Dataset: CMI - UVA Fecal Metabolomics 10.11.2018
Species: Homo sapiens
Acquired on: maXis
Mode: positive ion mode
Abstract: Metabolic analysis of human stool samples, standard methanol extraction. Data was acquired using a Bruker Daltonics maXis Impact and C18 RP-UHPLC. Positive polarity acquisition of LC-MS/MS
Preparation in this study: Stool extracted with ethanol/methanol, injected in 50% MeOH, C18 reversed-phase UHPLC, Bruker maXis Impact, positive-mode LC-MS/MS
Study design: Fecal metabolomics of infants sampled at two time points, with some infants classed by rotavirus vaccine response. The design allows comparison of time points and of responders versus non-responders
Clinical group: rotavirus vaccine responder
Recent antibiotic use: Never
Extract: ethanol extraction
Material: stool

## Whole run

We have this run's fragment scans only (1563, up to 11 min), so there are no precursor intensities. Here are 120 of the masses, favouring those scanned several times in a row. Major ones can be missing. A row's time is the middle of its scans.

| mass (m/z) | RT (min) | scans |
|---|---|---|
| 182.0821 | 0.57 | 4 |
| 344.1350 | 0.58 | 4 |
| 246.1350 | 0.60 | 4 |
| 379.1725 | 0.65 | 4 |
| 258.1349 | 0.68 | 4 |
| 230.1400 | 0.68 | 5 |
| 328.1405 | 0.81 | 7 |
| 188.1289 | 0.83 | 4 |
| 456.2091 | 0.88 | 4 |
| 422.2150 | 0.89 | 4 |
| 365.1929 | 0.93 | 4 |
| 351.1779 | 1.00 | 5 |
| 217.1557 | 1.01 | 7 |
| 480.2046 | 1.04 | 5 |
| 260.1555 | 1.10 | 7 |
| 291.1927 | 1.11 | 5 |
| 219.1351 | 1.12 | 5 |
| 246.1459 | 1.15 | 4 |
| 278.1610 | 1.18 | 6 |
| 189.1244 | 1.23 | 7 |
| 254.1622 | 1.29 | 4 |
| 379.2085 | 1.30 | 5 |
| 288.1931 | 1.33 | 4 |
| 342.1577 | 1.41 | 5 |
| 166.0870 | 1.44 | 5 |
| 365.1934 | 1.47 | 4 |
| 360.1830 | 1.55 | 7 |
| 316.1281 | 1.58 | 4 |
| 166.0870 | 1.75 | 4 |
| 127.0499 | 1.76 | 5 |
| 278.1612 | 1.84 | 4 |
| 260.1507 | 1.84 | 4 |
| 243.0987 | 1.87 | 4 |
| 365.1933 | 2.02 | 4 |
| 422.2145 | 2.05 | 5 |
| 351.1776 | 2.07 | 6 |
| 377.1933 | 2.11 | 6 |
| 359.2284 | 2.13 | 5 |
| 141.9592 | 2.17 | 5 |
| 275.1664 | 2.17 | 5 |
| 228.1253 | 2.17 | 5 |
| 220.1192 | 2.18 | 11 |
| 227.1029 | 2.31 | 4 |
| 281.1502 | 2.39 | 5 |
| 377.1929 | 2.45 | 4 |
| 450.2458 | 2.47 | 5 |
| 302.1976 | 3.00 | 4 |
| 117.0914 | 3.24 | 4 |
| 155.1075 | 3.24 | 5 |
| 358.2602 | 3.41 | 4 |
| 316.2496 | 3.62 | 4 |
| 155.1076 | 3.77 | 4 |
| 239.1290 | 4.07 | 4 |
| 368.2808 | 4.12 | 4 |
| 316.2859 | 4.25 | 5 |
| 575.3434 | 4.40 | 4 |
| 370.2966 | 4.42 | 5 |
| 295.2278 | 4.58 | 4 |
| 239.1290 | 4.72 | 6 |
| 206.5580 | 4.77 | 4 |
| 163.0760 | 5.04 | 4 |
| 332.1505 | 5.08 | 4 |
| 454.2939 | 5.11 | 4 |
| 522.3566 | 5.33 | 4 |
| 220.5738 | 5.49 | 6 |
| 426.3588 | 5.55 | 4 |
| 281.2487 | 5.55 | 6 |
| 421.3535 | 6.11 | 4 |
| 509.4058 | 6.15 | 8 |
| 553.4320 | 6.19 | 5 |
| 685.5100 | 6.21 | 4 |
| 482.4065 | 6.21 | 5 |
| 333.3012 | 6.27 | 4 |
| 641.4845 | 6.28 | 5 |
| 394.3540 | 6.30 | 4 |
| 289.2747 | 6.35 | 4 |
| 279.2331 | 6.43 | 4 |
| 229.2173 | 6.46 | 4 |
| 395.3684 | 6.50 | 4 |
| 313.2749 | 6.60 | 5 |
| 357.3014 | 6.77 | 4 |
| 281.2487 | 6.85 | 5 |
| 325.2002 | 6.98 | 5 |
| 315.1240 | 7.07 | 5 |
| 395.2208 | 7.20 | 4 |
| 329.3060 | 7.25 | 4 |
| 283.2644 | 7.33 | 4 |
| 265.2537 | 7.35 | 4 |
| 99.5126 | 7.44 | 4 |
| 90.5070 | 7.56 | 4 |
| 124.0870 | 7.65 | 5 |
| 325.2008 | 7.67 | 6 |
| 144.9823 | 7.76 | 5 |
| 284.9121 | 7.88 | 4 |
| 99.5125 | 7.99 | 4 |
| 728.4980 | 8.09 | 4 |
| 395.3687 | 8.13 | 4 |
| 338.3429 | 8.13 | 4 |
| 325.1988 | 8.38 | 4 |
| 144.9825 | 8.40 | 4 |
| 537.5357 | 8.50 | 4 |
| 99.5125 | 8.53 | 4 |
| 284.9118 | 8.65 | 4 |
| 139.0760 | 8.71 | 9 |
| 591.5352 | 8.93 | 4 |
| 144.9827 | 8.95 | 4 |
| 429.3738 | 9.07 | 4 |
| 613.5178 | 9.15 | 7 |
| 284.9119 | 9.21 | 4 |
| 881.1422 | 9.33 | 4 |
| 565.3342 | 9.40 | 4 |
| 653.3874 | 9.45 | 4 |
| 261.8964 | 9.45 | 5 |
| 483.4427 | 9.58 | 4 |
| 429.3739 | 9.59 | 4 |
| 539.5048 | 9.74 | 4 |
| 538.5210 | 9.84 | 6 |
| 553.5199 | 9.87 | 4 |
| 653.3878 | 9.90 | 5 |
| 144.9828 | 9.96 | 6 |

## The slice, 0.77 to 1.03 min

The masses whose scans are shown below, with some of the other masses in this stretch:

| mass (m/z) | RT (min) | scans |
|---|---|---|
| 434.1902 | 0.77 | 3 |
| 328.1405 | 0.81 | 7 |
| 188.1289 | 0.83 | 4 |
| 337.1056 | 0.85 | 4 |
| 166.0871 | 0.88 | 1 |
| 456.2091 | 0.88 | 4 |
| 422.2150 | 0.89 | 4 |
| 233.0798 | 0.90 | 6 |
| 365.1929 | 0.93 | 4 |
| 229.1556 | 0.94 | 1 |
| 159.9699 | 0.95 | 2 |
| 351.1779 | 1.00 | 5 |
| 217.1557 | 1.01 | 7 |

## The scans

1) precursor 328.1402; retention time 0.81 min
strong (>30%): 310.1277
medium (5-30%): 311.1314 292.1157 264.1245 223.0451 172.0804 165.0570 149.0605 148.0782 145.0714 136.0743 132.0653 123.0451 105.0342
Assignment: Best ion formula, uncertain: C15H22NO7+.
Annotated peaks: m/z 105.0342 C7H5O+; m/z 123.0451 C7H7O2+; m/z 132.0653 C5H10NO3+; m/z 149.0605 C9H9O2+; m/z 165.0570 C12H7N+•; m/z 264.1245 C14H18NO4+; m/z 310.1277 C15H20NO6+

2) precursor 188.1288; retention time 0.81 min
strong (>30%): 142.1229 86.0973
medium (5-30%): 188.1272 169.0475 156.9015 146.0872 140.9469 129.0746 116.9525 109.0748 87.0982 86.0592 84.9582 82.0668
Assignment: C9H18NO3+; most likely C9H17NO3 as [M+H]+. No structure assigned.
Annotated peaks: m/z 86.0973 C5H12N+; m/z 142.1229 C8H16NO+; m/z 188.1272 C9H18NO3+ precursor

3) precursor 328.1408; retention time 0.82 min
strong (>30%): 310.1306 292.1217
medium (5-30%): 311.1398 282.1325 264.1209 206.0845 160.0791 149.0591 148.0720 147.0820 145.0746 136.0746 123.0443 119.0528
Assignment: Best ion formula, uncertain: C15H22NO7+. A better scan would help confirm this.

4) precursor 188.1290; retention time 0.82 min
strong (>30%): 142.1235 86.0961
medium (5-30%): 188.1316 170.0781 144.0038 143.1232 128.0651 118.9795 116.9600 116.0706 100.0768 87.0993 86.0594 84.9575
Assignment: C9H18NO3+; most likely C9H17NO3 as [M+H]+. No structure assigned. Likely class: Carboxylic acids and derivatives.
Annotated peaks: m/z 86.0594 C4H8NO+; m/z 86.0961 C5H12N+; m/z 100.0768 C5H10NO+; m/z 116.0706 C5H10NO2+; m/z 142.1235 C8H16NO+

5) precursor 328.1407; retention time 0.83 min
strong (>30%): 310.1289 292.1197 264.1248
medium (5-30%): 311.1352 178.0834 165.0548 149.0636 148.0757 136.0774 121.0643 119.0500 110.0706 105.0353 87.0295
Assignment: C15H22NO7+; most likely C15H21NO7 as [M+H]+. No structure assigned.
Annotated peaks: m/z 119.0500 C8H7O+; m/z 121.0643 C8H9O+; m/z 148.0757 C9H10NO+; m/z 165.0548 C9H9O3+; m/z 264.1248 C14H18NO4+; m/z 292.1197 C15H18NO5+; m/z 310.1289 C15H20NO6+

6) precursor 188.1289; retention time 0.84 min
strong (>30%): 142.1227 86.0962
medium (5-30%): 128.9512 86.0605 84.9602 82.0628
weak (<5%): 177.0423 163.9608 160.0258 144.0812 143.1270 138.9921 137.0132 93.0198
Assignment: C9H18NO3+; most likely C9H17NO3 as [M+H]+. No structure assigned. Likely class: Carboxylic acids and derivatives.
Annotated peaks: m/z 86.0605 C4H8NO+; m/z 86.0962 C5H12N+; m/z 142.1227 C8H16NO+

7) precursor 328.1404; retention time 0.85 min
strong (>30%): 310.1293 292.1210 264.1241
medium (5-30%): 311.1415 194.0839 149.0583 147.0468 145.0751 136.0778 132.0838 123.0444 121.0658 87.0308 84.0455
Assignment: C15H22NO7+; most likely C15H21NO7 as [M+H]+. No structure assigned.
Annotated peaks: m/z 84.0455 C4H6NO+; m/z 121.0658 C8H9O+; m/z 123.0444 C7H7O2+; m/z 264.1241 C14H18NO4+; m/z 310.1293 C15H20NO6+

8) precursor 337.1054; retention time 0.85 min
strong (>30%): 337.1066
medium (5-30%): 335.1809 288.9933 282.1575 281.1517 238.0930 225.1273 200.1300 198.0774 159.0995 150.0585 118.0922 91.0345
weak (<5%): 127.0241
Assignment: Best ion formula, uncertain: C18H18NaO5+. Another ion of the same compound would help confirm this.

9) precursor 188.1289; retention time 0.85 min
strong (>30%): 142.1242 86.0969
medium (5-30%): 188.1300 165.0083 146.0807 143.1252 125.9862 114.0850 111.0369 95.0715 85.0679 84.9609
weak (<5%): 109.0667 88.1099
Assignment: C9H18NO3+; most likely C9H17NO3 as [M+H]+. No structure assigned. Likely class: Carboxylic acids and derivatives.
Annotated peaks: m/z 86.0969 C5H12N+; m/z 142.1242 C8H16NO+; m/z 146.0807 C6H12NO3+; m/z 188.1300 C9H18NO3+ precursor

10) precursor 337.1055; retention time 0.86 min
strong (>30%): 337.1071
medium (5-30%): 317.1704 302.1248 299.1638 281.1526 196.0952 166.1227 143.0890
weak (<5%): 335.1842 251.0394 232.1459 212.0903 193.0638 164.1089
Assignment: Best ion formula, uncertain: C18H18NaO5+. Another ion of the same compound would help confirm this.

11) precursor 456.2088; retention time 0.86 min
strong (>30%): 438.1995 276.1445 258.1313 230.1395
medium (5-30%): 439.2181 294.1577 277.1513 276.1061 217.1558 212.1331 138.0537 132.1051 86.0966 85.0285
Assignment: C18H34NO12+; most likely C18H33NO12 as [M+H]+. No structure assigned.
Possible structures for C18H33NO12 [M+H]+ (probability): CC(C)CC(NCC1(O)OCC(O)C(OC2OC(CO)C(O)C(O)C2O)C1O)C(=O)O: 0.19; CC(C)CC(NCC1(O)OC(CO)C(OC2OC(CO)C(O)C(O)C2O)C1O)C(=O)O: 0.04; none of these: 0.77
Annotated peaks: m/z 85.0285 C4H5O2+; m/z 86.0966 C5H12N+; m/z 230.1395 C11H20NO4+; m/z 276.1445 C12H22NO6+; m/z 294.1577 C12H24NO7+; m/z 438.1995 C18H32NO11+

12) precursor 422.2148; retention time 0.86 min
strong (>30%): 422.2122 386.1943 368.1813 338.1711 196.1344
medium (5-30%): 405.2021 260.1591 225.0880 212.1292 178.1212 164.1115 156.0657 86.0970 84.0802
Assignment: Losses from the precursor: 2 H2O to 386.1943, 3 H2O to 368.1813. Small ions: 86.0970 C5H12N+, 84.0802 C5H10N+.

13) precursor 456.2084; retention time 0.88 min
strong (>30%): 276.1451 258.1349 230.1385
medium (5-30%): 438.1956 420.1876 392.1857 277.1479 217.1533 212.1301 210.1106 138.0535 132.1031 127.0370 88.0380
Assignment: C18H34NO12+; most likely C18H33NO12 as [M+H]+. No structure assigned.
Possible structures for C18H33NO12 [M+H]+ (probability): CC(C)CC(NCC1(O)OCC(O)C(OC2OC(CO)C(O)C(O)C2O)C1O)C(=O)O: 0.22; CC(C)CC(NCC1(O)OC(CO)C(OC2OC(CO)C(O)C(O)C2O)C1O)C(=O)O: 0.13; none of these: 0.65
Annotated peaks: m/z 132.1031 C6H14NO2+; m/z 212.1301 C11H18NO3+; m/z 230.1385 C11H20NO4+; m/z 258.1349 C12H20NO5+; m/z 276.1451 C12H22NO6+; m/z 420.1876 C18H30NO10+; m/z 438.1956 C18H32NO11+

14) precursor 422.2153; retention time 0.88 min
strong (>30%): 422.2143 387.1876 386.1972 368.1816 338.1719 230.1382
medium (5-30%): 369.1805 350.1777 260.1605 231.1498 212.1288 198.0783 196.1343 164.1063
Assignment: Losses from the precursor: 3 H2O to 368.1816, C6H10O5 to 260.1605.

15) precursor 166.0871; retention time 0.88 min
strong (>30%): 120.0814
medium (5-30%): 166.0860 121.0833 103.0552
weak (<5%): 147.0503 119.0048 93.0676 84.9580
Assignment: [M+H]+, C9H11NO2, C(=O)(O)C(N)Cc1ccccc1, Phenylalanine [level 2].
Annotated peaks: m/z 103.0552 C8H7+; m/z 120.0814 C8H10N+; m/z 166.0860 C9H12NO2+ precursor

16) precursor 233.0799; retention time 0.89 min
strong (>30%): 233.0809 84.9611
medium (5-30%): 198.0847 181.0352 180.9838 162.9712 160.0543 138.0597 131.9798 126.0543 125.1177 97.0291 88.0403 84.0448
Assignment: Best ion formula, uncertain: C11H14NaO4+. Another ion of the same compound would help confirm this. Much of the strong signal is not assigned to this ion.

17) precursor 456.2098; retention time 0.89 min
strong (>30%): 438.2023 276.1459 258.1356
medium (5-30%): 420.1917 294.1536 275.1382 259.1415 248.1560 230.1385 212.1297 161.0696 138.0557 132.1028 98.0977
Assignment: C18H34NO12+; most likely C18H33NO12 as [M+H]+. No structure assigned.
Possible structures for C18H33NO12 [M+H]+ (probability): CC(C)CC(NCC1(O)OCC(O)C(OC2OC(CO)C(O)C(O)C2O)C1O)C(=O)O: 0.22; CC(C)CC(NCC1(O)OC(CO)C(OC2OC(CO)C(O)C(O)C2O)C1O)C(=O)O: 0.13; none of these: 0.65
Annotated peaks: m/z 98.0977 C6H12N+; m/z 132.1028 C6H14NO2+; m/z 138.0557 C7H8NO2+; m/z 212.1297 C11H18NO3+; m/z 230.1385 C11H20NO4+; m/z 258.1356 C12H20NO5+; m/z 276.1459 C12H22NO6+

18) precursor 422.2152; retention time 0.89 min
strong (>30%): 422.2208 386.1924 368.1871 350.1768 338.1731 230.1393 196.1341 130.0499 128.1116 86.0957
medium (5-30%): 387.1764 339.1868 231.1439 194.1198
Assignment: Losses from the precursor: H2O + NH3 to 387.1764, 2 H2O to 386.1924. Small ions: 130.0499 C5H8NO3+, 86.0957 C5H12N+.

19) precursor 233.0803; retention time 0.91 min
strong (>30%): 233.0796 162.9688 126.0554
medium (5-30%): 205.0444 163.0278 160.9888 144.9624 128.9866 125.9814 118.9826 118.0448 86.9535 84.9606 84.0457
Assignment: Small ions: 84.0457 C4H6NO+.

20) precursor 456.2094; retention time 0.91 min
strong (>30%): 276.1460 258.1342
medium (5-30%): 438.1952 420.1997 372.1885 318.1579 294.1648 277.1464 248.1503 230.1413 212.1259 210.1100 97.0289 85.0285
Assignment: C18H34NO12+; most likely C18H33NO12 as [M+H]+. No structure assigned.
Possible structures for C18H33NO12 [M+H]+ (probability): CC(C)CC(NCC1(O)OCC(O)C(OC2OC(CO)C(O)C(O)C2O)C1O)C(=O)O: 0.22; CC(C)CC(NCC1(O)OC(CO)C(OC2OC(CO)C(O)C(O)C2O)C1O)C(=O)O: 0.13; none of these: 0.65
Annotated peaks: m/z 85.0285 C4H5O2+; m/z 97.0289 C5H5O2+; m/z 248.1503 C11H22NO5+; m/z 258.1342 C12H20NO5+; m/z 276.1460 C12H22NO6+; m/z 318.1579 C14H24NO7+; m/z 372.1885 C14H30NO10+

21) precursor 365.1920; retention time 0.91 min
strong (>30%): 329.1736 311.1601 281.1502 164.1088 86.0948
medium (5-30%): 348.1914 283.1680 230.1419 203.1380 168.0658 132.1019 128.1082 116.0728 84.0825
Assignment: Best ion formula, uncertain: C15H29N2O8+. A better scan would help confirm this.
Annotated peaks: m/z 128.1082 C7H14NO+; m/z 132.1019 C6H14NO2+; m/z 168.0658 C8H10NO3+; m/z 230.1419 C14H18N2O+•; m/z 281.1502 C14H21N2O4+; m/z 283.1680 C14H23N2O4+; m/z 311.1601 C15H23N2O5+; m/z 329.1736 C15H25N2O6+

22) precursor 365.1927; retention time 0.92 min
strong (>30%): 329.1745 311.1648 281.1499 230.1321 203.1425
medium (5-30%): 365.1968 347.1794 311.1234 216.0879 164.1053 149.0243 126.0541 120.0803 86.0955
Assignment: Best ion formula, uncertain: C15H29N2O8+. A better scan would help confirm this.

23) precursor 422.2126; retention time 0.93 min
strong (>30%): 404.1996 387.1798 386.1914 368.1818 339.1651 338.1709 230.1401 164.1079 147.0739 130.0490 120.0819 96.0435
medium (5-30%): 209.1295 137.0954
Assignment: Losses from the precursor: 2 H2O to 386.1914, 3 H2O to 368.1818. Small ions: 120.0819 C8H10N+.

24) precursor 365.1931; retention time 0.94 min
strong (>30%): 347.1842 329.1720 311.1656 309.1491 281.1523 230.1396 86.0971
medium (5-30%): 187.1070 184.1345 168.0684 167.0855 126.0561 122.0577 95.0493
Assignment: Best ion formula, uncertain: C15H29N2O8+. A better scan would help confirm this.
Annotated peaks: m/z 86.0971 C5H12N+; m/z 95.0493 C6H7O+; m/z 126.0561 C6H8NO2+; m/z 167.0855 C13H11+; m/z 168.0684 C11H8N2+•; m/z 184.1345 C10H18NO2+; m/z 230.1396 C11H20NO4+; m/z 281.1523 C14H21N2O4+; m/z 329.1720 C15H25N2O6+; m/z 347.1842 C15H27N2O7+

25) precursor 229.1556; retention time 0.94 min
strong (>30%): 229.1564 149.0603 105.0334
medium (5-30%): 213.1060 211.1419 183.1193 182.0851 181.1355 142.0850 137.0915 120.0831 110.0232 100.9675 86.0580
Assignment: Best ion formula, uncertain: C11H21N2O3+. A better scan would help confirm this.

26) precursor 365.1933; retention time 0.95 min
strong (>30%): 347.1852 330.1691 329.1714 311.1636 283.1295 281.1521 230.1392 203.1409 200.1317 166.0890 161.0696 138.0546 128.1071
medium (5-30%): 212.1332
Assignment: Best ion formula, uncertain: C15H29N2O8+.
Annotated peaks: m/z 128.1071 C7H14NO+; m/z 138.0546 C7H8NO2+; m/z 200.1317 C13H16N2+•; m/z 203.1409 C9H19N2O3+; m/z 230.1392 C11H20NO4+; m/z 281.1521 C14H21N2O4+; m/z 283.1295 C13H19N2O5+; m/z 329.1714 C15H25N2O6+

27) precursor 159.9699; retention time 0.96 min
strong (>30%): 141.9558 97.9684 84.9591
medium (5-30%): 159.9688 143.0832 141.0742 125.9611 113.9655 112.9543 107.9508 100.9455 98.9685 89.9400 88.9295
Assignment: Best ion formula, uncertain: C4H2NO4S+. A better scan would help confirm this. Much of the strong signal is not assigned to this ion.

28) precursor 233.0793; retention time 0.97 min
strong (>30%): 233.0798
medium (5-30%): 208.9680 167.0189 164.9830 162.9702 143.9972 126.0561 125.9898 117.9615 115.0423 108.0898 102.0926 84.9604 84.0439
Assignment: Small ions: 126.0561 C6H8NO2+, 102.0926 C5H12NO+, 84.0439 C4H6NO+.

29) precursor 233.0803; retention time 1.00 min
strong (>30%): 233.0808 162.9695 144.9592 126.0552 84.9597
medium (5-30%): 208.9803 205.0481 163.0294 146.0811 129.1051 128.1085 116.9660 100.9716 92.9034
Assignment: Losses from the precursor: C2H4 to 205.0481. Small ions: 128.1085 C7H14NO+.

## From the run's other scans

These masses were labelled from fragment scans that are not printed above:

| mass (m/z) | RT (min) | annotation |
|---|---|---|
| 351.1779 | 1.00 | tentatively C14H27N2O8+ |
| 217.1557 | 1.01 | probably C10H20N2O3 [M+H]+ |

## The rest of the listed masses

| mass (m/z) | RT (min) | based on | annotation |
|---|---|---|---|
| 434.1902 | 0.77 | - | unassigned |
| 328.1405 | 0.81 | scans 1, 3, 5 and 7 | probably C15H21NO7 [M+H]+ |
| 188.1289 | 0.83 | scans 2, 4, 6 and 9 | probably C9H17NO3 [M+H]+ |
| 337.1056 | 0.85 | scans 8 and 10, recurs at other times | tentatively C18H18NaO5+ (perhaps background, or a peak's tail) |
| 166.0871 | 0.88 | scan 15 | putatively Phenylalanine, C9H11NO2 [M+H]+ |
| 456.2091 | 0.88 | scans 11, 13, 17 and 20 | probably C18H33NO12 [M+H]+ |
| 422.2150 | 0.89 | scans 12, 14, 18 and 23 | unassigned |
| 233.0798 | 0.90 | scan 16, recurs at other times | tentatively C11H14NaO4+ (the spectrum may be mixed) (perhaps background, or a peak's tail) |
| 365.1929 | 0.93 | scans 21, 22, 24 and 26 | tentatively C15H29N2O8+ |
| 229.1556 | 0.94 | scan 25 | tentatively C11H21N2O3+ |
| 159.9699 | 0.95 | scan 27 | tentatively C4H2NO4S+ (the spectrum may be mixed) |